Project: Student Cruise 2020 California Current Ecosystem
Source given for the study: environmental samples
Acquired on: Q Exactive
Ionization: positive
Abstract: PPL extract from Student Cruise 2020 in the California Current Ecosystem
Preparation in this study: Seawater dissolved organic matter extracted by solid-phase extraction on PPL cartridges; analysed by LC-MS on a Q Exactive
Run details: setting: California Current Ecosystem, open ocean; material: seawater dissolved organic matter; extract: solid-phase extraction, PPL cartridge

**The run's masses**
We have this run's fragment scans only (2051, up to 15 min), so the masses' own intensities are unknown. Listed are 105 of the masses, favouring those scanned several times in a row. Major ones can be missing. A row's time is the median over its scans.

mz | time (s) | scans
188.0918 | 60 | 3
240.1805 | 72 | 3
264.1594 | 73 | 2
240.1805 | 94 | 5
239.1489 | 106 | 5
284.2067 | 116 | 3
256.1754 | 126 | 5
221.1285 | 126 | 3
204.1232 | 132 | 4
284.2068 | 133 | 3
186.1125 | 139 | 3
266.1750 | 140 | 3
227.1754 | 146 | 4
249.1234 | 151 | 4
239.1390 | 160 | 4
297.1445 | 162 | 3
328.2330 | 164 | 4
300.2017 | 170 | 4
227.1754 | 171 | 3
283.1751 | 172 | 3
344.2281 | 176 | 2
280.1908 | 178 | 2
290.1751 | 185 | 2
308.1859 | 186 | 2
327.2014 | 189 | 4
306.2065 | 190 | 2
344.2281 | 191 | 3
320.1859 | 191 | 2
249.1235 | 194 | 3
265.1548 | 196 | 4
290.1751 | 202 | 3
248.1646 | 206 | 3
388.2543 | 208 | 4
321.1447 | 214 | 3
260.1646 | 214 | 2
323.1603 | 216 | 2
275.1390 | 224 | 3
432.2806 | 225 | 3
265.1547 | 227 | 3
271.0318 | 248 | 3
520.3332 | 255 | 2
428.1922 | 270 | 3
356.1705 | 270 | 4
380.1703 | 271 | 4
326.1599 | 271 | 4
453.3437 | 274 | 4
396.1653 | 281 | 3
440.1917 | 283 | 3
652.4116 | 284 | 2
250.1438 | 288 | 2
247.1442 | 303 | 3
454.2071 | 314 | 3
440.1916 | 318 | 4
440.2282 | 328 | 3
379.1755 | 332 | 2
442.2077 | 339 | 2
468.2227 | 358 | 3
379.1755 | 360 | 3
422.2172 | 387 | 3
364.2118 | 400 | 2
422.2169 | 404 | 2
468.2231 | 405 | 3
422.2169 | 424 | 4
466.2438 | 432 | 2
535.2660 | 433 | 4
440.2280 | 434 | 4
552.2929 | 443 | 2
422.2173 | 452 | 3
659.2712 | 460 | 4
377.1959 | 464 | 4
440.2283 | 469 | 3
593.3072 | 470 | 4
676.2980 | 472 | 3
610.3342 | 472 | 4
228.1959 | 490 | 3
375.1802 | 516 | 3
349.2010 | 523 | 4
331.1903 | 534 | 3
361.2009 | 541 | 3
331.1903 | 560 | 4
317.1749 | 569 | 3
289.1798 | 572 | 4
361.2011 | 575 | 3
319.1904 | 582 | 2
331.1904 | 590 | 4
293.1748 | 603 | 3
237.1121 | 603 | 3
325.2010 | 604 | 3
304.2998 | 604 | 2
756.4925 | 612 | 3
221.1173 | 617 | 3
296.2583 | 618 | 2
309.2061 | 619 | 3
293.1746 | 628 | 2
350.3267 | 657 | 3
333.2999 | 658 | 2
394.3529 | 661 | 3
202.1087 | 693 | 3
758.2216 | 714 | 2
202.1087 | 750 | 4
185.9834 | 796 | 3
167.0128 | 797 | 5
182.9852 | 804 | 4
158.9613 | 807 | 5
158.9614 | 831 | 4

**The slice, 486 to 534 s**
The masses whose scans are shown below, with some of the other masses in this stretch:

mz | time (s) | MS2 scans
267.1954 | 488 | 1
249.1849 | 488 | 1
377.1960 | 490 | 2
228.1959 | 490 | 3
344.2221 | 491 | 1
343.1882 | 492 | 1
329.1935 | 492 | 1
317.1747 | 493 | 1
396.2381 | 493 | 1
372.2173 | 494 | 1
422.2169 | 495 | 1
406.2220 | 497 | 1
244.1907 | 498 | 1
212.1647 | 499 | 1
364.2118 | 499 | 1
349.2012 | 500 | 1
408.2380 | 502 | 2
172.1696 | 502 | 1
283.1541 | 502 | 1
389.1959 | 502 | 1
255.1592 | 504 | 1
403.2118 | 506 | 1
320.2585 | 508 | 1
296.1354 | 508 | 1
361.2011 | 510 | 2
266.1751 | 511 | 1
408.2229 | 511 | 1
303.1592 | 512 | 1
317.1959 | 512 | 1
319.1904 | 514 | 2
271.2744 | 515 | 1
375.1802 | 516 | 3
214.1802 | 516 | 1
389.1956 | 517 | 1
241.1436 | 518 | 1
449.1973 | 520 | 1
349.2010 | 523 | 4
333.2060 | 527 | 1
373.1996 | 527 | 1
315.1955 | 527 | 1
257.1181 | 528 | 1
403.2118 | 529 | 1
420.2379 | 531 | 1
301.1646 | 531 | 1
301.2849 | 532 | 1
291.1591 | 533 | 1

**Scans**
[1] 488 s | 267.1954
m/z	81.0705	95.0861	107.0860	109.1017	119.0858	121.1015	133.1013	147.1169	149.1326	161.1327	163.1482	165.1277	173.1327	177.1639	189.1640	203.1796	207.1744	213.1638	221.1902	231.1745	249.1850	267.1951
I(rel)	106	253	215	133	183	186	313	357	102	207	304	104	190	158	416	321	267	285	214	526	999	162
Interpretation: Level 3: related to the [M+H-H2O]+ ion of 12,15-dihydroxy-7-methyl-8-oxabicyclo[11.3.0]hexadeca-2,10-dien-9-one, CC1CCCC=CC2CC(O)CC2C(O)C=CC(=O)O1, with +H4 (+4.0313 Da). 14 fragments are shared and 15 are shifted. That gives C16H27O3+. Treat the relationship as a lead only.
Fragment ions:
- 267.1951 C16H27O3+ precursor
- 249.1850 C16H25O2+ (loss of H2O)
- 231.1745 C16H23O+ (loss of 2 H2O)
- 221.1902 C15H25O+ (loss of CH2O2)
- 213.1638 C16H21+ (loss of 3 H2O)
- 207.1744 C14H23O+ (loss of C2H4O2)
- 203.1796 C15H23+ (loss of CH2O2 + H2O)
- 189.1640 C14H21+ (loss of C2H6O3)
- 177.1639 C13H21+ (loss of C3H6O3)
- 173.1327 C13H17+
- 163.1482 C12H19+ (loss of C4H8O3)
- 161.1327 C12H17+ (loss of C4H10O3)
- 149.1326 C11H17+ (loss of C5H10O3)
- 147.1169 C11H15+ (loss of C5H12O3)
- 121.1015 C9H13+ (loss of C7H14O3)
- 119.0858 C9H11+ (loss of C7H16O3)
- 109.1017 C8H13+ (loss of C8H14O3)
- 107.0860 C8H11+ (loss of C8H16O3)
- 95.0861 C7H11+ (loss of C9H16O3)
- 81.0705 C6H9+ (loss of C10H18O3)

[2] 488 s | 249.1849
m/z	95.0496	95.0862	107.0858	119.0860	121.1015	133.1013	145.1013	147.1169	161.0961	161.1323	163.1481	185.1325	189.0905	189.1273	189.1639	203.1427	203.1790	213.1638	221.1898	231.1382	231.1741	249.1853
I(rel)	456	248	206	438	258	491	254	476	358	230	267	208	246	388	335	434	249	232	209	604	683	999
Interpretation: The ion is C16H25O2+. A better scan would help confirm this. Confidence 0.97.
Fragment ions:
- 249.1853 C16H25O2+ precursor
- 221.1898 C15H25O+ (loss of CO)
- 213.1638 C16H21+ (loss of 2 H2O)
- 203.1427 C14H19O+ (loss of C2H6O)
- 189.1639 C14H21+ (loss of C2H4O2)
- 189.1273 C13H17O+ (loss of C3H8O)
- 185.1325 C14H17+
- 163.1481 C12H19+ (loss of C4H6O2)
- 161.1323 C12H17+ (loss of C4H8O2)
- 161.0961 C11H13O+ (loss of C5H12O)
- 147.1169 C11H15+ (loss of C5H10O2)
- 121.1015 C9H13+ (loss of C7H12O2)
- 119.0860 C9H11+ (loss of C7H14O2)
- 107.0858 C8H11+ (loss of C8H14O2)
- 95.0862 C7H11+ (loss of C9H14O2)
- 95.0496 C6H7O+ (loss of C10H18O)

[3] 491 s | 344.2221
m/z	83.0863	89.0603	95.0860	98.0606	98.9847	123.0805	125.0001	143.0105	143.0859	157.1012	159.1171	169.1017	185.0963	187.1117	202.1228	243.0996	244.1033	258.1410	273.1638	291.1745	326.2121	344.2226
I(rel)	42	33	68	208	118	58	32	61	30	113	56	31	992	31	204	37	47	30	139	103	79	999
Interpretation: The ion is C21H30NO3+. Confidence 1.00.
Fragment ions:
- 344.2226 C21H30NO3+ precursor
- 326.2121 C21H28NO2+ (loss of H2O)
- 291.1745 C21H23O+ (loss of 2 H2O + NH3)
- 273.1638 C21H21+
- 202.1228 C13H16NO+ (loss of C8H14O2)
- 185.0963 C13H13O+ (loss of C8H17NO2)
- 159.1171 C12H15+ (loss of C9H15NO3)
- 157.1012 C12H13+ (loss of C9H17NO3)
- 123.0805 C8H11O+
- 98.0606 C5H8NO+
- 95.0860 C7H11+
- 83.0863 C6H11+

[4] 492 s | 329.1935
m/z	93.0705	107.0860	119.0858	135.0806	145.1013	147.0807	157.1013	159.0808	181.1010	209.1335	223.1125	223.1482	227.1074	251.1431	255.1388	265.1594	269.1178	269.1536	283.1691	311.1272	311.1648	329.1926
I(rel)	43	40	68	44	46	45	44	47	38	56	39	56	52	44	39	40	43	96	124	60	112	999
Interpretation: The ion is C15H30NaO6+. Another ion of the same compound would help confirm this.

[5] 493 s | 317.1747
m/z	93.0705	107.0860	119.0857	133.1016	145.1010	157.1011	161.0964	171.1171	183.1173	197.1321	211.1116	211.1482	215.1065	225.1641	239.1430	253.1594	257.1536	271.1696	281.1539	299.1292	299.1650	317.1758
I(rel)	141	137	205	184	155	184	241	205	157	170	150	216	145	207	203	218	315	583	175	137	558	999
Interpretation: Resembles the [M+H]+ spectrum of Psilostachyin B (C=C1C(=O)OC2C1CCC(C)=C1CCC(=O)OC12C, m/z 263.1278); the precursor differs by +C4H6. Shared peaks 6, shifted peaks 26. Ion C19H25O4+, neutral C19H24O4. The link is tentative.
Fragment ions:
- 317.1758 C19H25O4+ precursor
- 299.1650 C19H23O3+ (loss of H2O)
- 281.1539 C19H21O2+ (loss of 2 H2O)
- 271.1696 C18H23O2+ (loss of CH2O2)
- 257.1536 C17H21O2+ (loss of C2H4O2)
- 253.1594 C18H21O+ (loss of CH2O2 + H2O)
- 239.1430 C17H19O+ (loss of C2H6O3)
- 225.1641 C17H21+ (loss of C2H4O4)
- 215.1065 C14H15O2+ (loss of C5H10O2)
- 211.1482 C16H19+ (loss of C3H6O4)
- 183.1173 C14H15+ (loss of C5H10O4)
- 171.1171 C13H15+ (loss of C6H10O4)
- 161.0964 C11H13O+ (loss of C8H12O3)
- 157.1011 C12H13+ (loss of C7H12O4)
- 119.0857 C9H11+ (loss of C10H14O4)
- 107.0860 C8H11+
- 93.0705 C7H9+

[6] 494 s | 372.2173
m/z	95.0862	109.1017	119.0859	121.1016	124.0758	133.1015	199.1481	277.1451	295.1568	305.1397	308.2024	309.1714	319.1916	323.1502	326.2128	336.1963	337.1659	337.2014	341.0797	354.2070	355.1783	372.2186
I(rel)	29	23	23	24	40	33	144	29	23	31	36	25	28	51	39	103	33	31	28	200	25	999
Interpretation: The ion is C22H30NO4+. Confidence 1.00.
Fragment ions:
- 372.2186 C22H30NO4+ precursor
- 354.2070 C22H28NO3+ (loss of H2O)
- 336.1963 C22H26NO2+ (loss of 2 H2O)
- 326.2128 C21H28NO2+ (loss of CH2O2)
- 319.1916 C19H27O4+ (loss of C3H3N)
- 308.2024 C21H26NO+ (loss of CH2O2 + H2O)
- 295.1568 C19H21NO2+•
- 277.1451 C16H21O4+ (loss of C6H9N)
- 199.1481 C15H19+ (loss of C7H11NO4)
- 124.0758 C7H10NO+
- 121.1016 C9H13+
- 119.0859 C9H11+
- 109.1017 C8H13+
- 95.0862 C7H11+

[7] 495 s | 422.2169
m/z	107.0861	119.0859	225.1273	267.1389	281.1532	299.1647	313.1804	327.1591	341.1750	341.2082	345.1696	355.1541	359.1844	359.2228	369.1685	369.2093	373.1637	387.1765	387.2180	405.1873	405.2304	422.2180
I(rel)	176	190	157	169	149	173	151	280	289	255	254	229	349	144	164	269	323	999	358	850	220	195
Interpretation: Ion C22H32NO7+, likely [M+NH4]+ of C22H28O7; structure open.

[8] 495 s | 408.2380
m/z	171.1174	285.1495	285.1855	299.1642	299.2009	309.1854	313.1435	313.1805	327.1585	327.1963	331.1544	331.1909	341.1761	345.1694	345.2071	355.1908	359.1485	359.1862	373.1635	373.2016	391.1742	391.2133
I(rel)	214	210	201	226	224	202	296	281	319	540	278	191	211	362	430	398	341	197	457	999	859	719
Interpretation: Ion C22H34NO6+, likely [M+NH4]+ of C22H30O6; structure open. Confidence 0.95.
Fragment ions:
- 391.2133 C22H31O6+ (loss of NH3)
- 373.2016 C22H29O5+ (loss of H2O + NH3)
- 359.1862 C21H27O5+
- 355.1908 C22H27O4+ (loss of 2 H2O + NH3)
- 345.2071 C21H29O4+ (loss of CH5NO2)
- 341.1761 C21H25O4+
- 331.1909 C20H27O4+ (loss of C2H7NO2)
- 331.1544 C19H23O5+
- 327.1963 C21H27O3+
- 313.1805 C20H25O3+
- 313.1435 C19H21O4+
- 309.1854 C21H25O2+
- 299.2009 C20H27O2+ (loss of C2H7NO4)
- 285.1855 C19H25O2+ (loss of C3H9NO4)
- 171.1174 C13H15+

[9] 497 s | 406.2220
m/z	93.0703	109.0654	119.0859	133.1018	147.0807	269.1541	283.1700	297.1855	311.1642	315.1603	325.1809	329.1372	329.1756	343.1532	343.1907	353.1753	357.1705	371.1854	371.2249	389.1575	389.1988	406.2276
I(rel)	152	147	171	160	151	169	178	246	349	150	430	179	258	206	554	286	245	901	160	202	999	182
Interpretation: Ion C22H32NO6+, likely [M+NH4]+ of C22H28O6; structure open. Confidence 0.95.
Fragment ions:
- 406.2276 C22H32NO6+ precursor
- 371.1854 C22H27O5+ (loss of H2O + NH3)
- 357.1705 C21H25O5+
- 353.1753 C22H25O4+ (loss of 2 H2O + NH3)
- 343.1907 C21H27O4+ (loss of CH5NO2)
- 329.1756 C20H25O4+ (loss of C2H7NO2)
- 325.1809 C21H25O3+
- 315.1603 C19H23O4+ (loss of C3H9NO2)
- 297.1855 C20H25O2+ (loss of C2H7NO4)
- 283.1700 C19H23O2+ (loss of C3H9NO4)
- 269.1541 C18H21O2+ (loss of C4H11NO4)
- 147.0807 C10H11O+
- 119.0859 C9H11+
- 109.0654 C7H9O+
- 93.0703 C7H9+

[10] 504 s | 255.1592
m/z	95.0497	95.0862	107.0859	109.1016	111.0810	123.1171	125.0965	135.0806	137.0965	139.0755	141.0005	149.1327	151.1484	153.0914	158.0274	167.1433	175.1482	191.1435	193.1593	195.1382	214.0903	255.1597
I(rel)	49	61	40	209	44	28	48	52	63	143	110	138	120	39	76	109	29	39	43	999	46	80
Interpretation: The ion is C14H23O4+. Confidence 0.99.
Fragment ions:
- 255.1597 C14H23O4+ precursor
- 195.1382 C12H19O2+ (loss of C2H4O2)
- 193.1593 C13H21O+ (loss of CH2O3)
- 167.1433 C11H19O+ (loss of C3H4O3)
- 151.1484 C11H19+ (loss of C3H4O4)
- 149.1327 C11H17+ (loss of C3H6O4)
- 139.0755 C8H11O2+ (loss of C6H12O2)
- 137.0965 C9H13O+ (loss of C5H10O3)
- 135.0806 C9H11O+ (loss of C5H12O3)
- 125.0965 C8H13O+ (loss of C6H10O3)
- 111.0810 C7H11O+ (loss of C7H12O3)
- 109.1016 C8H13+ (loss of C6H10O4)
- 107.0859 C8H11+ (loss of C6H12O4)
- 95.0862 C7H11+ (loss of C7H12O4)
- 95.0497 C6H7O+ (loss of C8H16O3)

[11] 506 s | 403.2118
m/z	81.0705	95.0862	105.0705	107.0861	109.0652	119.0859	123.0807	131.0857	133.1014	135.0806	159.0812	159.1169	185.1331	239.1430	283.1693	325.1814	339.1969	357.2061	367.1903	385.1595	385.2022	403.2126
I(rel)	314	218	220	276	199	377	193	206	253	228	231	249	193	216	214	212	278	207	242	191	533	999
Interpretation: The ion is C23H31O6+. Confidence 1.00.
Fragment ions:
- 403.2126 C23H31O6+ precursor
- 385.2022 C23H29O5+ (loss of H2O)
- 357.2061 C22H29O4+ (loss of CH2O2)
- 339.1969 C22H27O3+ (loss of CH2O2 + H2O)
- 325.1814 C21H25O3+ (loss of C2H6O3)
- 283.1693 C19H23O2+ (loss of C4H8O4)
- 239.1430 C17H19O+ (loss of C6H12O5)
- 185.1331 C14H17+
- 159.1169 C12H15+
- 159.0812 C11H11O+
- 135.0806 C9H11O+
- 131.0857 C10H11+
- 123.0807 C8H11O+
- 119.0859 C9H11+
- 109.0652 C7H9O+
- 107.0861 C8H11+
- 105.0705 C8H9+
- 95.0862 C7H11+
- 81.0705 C6H9+

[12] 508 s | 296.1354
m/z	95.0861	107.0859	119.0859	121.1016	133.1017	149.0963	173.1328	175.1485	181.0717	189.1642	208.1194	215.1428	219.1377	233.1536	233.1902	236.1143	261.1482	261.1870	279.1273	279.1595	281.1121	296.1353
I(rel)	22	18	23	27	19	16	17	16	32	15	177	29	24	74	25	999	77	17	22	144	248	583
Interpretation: Losses from the precursor: C2H4O2 to 236.1143.

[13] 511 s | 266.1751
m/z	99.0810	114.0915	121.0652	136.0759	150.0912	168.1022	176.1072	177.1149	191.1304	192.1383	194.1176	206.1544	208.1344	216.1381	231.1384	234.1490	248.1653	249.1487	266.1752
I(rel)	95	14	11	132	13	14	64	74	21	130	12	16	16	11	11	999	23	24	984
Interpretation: The ion is C15H24NO3+. Confidence 1.00.
Fragment ions:
- 266.1752 C15H24NO3+ precursor
- 234.1490 C14H20NO2+ (loss of CH4O)
- 192.1383 C12H18NO+ (loss of C3H6O2)
- 176.1072 C11H14NO+ (loss of C4H10O2)
- 136.0759 C8H10NO+ (loss of C7H14O2)
- 99.0810 C6H11O+ (loss of C9H13NO2)

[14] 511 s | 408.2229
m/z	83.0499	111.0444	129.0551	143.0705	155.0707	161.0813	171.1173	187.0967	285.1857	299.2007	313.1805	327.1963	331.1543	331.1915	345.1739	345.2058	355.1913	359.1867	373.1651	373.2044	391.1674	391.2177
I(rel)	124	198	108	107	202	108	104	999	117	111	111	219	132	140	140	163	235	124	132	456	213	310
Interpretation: Tentative composition C18H34NO9+. Much of the strong signal is not assigned to this ion.

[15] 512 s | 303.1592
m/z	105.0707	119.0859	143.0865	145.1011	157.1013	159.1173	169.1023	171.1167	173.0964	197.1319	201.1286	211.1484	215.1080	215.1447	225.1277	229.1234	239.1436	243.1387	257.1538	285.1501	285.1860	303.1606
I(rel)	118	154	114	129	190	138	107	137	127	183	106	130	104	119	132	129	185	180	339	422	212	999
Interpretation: The ion is C18H23O4+. Confidence 0.99.
Fragment ions:
- 303.1606 C18H23O4+ precursor
- 285.1501 C18H21O3+ (loss of H2O)
- 257.1538 C17H21O2+ (loss of CH2O2)
- 243.1387 C16H19O2+ (loss of C2H4O2)
- 239.1436 C17H19O+ (loss of CH2O2 + H2O)
- 229.1234 C15H17O2+ (loss of C3H6O2)
- 225.1277 C16H17O+ (loss of C2H6O3)
- 215.1447 C15H19O+ (loss of C3H4O3)
- 215.1080 C14H15O2+ (loss of C4H8O2)
- 211.1484 C16H19+ (loss of C2H4O4)
- 201.1286 C14H17O+ (loss of C4H6O3)
- 173.0964 C12H13O+ (loss of C6H10O3)
- 171.1167 C13H15+ (loss of C5H8O4)
- 169.1023 C13H13+ (loss of C5H10O4)
- 159.1173 C12H15+ (loss of C6H8O4)
- 157.1013 C12H13+ (loss of C6H10O4)
- 143.0865 C11H11+ (loss of C7H12O4)
- 119.0859 C9H11+ (loss of C9H12O4)
- 105.0707 C8H9+ (loss of C10H14O4)

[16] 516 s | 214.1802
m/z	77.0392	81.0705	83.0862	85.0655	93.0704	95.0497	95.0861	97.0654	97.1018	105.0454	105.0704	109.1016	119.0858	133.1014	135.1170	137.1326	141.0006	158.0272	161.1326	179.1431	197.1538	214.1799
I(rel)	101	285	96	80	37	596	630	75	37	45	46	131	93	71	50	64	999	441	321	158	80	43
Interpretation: The ion is C12H24NO2+. Confidence 0.91.
Fragment ions:
- 214.1799 C12H24NO2+ precursor
- 197.1538 C12H21O2+ (loss of NH3)
- 179.1431 C12H19O+ (loss of H2O + NH3)
- 161.1326 C12H17+ (loss of 2 H2O + NH3)
- 137.1326 C10H17+ (loss of C2H7NO2)
- 135.1170 C10H15+
- 119.0858 C9H11+
- 109.1016 C8H13+ (loss of C4H11NO2)
- 105.0704 C8H9+
- 97.0654 C6H9O+ (loss of C6H15NO)
- 95.0861 C7H11+ (loss of C5H13NO2)
- 95.0497 C6H7O+
- 85.0655 C5H9O+ (loss of C7H15NO)
- 83.0862 C6H11+ (loss of C6H13NO2)
- 81.0705 C6H9+ (loss of C6H15NO2)
- 77.0392 C6H5+

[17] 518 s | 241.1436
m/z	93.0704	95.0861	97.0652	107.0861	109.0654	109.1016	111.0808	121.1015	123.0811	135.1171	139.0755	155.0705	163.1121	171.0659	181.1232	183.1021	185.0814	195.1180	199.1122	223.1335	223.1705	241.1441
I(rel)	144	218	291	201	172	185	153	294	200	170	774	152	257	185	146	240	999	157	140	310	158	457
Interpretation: Ion C13H21O4+, likely [M+H]+ of C13H20O4; structure open. Confidence 0.87.
Fragment ions:
- 241.1441 C13H21O4+ precursor
- 223.1335 C13H19O3+ (loss of H2O)
- 185.0814 C9H13O4+ (loss of C4H8)
- 183.1021 C10H15O3+ (loss of C3H6O)
- 181.1232 C11H17O2+ (loss of C2H4O2)
- 171.0659 C8H11O4+ (loss of C5H10)
- 163.1121 C11H15O+ (loss of C2H6O3)
- 155.0705 C8H11O3+ (loss of C5H10O)
- 139.0755 C8H11O2+ (loss of C5H10O2)
- 135.1171 C10H15+ (loss of C3H6O4)
- 123.0811 C8H11O+ (loss of C5H10O3)
- 121.1015 C9H13+ (loss of C4H8O4)
- 111.0808 C7H11O+ (loss of C6H10O3)
- 109.1016 C8H13+ (loss of C5H8O4)
- 109.0654 C7H9O+ (loss of C6H12O3)
- 107.0861 C8H11+ (loss of C5H10O4)
- 97.0652 C6H9O+ (loss of C7H12O3)
- 95.0861 C7H11+ (loss of C6H10O4)
- 93.0704 C7H9+ (loss of C6H12O4)

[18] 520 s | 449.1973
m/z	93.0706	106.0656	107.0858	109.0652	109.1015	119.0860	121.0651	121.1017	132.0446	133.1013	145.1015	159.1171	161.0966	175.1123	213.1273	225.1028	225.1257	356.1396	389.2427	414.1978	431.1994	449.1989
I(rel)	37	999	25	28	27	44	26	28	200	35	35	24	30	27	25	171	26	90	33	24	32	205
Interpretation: Tentative composition C28H25N4O2+. Confidence 0.80.
Chance of each structure for C28H24N4O2 [M+H]+:
- Nc1ccc(Cc2ccc(NC(=O)Nc3ccc(Cc4ccc(N=C=O)cc4)cc3)cc2)cc1 0.12
- O=C1Nc2ccc(cc2)Cc2ccc(cc2)NC(=O)Nc2ccc(cc2)Cc2ccc(cc2)N1 (in silico) 0.04
- something else 0.84
Fragment ions:
- 449.1989 C28H25N4O2+ precursor
- 356.1396 C22H18N3O2+ (loss of C6H7N)
- 225.1028 C14H13N2O+
- 132.0446 C8H6NO+
- 119.0860 C9H11+
- 106.0656 C7H8N+

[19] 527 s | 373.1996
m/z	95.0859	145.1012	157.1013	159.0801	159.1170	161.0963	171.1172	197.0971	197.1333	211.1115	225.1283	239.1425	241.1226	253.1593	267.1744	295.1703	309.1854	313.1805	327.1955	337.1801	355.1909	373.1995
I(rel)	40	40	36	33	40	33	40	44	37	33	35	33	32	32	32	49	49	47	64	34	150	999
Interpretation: Losses from the precursor: H2O to 355.1909, CH2O2 to 327.1955, C2H4O2 to 313.1805, CH2O2 + H2O to 309.1854. Fragments with one fitting formula: 171.1172 C13H15+, 159.1170 C12H15+, 157.1013 C12H13+, 95.0859 C7H11+.

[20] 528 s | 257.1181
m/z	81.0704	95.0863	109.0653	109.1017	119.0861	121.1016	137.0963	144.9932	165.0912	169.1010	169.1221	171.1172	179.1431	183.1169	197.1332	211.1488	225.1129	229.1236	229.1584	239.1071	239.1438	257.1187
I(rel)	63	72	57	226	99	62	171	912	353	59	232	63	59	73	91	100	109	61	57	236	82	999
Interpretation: Tentative composition C11H22NaO3S+. Confidence 0.67.
Fragment ions:
- 257.1187 C11H22NaO3S+ precursor
- 229.1236 C10H22NaO2S+ (loss of CO)
- 169.1221 C10H17O2+
- 144.9932 C3H6NaO3S+ (loss of C8H16)
- 137.0963 C9H13O+
- 121.1016 C9H13+
- 119.0861 C9H11+
- 109.1017 C8H13+
- 109.0653 C7H9O+
- 95.0863 C7H11+
- 81.0704 C6H9+

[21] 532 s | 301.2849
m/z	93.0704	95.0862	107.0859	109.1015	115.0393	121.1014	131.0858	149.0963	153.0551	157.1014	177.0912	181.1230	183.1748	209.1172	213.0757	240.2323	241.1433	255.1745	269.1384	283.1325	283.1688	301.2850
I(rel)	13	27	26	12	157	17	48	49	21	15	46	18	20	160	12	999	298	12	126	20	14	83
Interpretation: Ion C17H37N2O2+, likely [M+H]+ of C17H36N2O2; structure open. Confidence 0.86.
Chance of each structure for C17H36N2O2 [M+H]+:
- lauramidopropyl dimethylamine oxide, CCCCCCCCCCCC(=O)NCCC[N+](C)(C)[O-] 0.38
- something else 0.62
Fragment ions:
- 301.2850 C17H37N2O2+ precursor
- 240.2323 C15H30NO+ (loss of C2H7NO)
- 149.0963 C10H13O+
- 131.0858 C10H11+

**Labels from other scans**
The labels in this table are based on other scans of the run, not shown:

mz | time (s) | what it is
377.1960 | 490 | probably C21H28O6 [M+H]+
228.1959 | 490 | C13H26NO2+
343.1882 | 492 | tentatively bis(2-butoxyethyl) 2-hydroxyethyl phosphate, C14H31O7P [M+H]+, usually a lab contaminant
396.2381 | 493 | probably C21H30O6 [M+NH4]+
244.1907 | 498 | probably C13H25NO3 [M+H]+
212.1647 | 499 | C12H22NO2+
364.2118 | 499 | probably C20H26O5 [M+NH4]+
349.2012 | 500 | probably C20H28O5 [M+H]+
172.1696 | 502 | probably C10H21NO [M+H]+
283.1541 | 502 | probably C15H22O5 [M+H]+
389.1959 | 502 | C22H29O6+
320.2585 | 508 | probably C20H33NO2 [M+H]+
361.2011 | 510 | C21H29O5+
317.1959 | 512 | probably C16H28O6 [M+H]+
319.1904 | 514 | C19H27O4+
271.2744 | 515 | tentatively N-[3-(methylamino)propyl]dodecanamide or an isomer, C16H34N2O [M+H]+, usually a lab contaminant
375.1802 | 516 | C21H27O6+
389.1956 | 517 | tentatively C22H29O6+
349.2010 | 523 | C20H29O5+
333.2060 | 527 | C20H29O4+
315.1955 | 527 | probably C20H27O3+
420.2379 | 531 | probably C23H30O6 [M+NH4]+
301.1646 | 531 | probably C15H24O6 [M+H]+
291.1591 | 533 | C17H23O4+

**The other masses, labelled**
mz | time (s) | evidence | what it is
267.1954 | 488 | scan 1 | C16H27O3+
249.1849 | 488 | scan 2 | probably C16H25O2+
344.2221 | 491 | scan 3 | C21H30NO3+
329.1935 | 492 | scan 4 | probably C15H30NaO6+
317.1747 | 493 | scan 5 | probably C19H24O4 [M+H]+
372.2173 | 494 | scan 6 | C22H30NO4+
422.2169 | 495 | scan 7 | probably C22H28O7 [M+NH4]+
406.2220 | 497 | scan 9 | probably C22H28O6 [M+NH4]+
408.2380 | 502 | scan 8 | probably C22H30O6 [M+NH4]+
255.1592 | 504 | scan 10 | C14H23O4+
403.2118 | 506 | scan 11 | C23H31O6+
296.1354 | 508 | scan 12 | not assigned
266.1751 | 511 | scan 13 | C15H24NO3+
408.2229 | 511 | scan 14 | tentatively C18H34NO9+ (the spectrum may be mixed)
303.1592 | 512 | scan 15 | C18H23O4+
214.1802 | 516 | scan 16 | C12H24NO2+
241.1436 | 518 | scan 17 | probably C13H20O4 [M+H]+
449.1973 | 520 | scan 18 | tentatively C28H25N4O2+
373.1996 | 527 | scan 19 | not assigned
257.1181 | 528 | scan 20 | tentatively C11H22NaO3S+
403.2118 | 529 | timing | probably [M+H]+ of the molecule that gives 420.2379 (C23H30O6)
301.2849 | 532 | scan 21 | probably C17H36N2O2 [M+H]+

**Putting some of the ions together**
- At 531 s, 2 masses probably come from one molecule, C23H30O6: 420.2379 [M+NH4]+ and 403.2118 [M+H]+.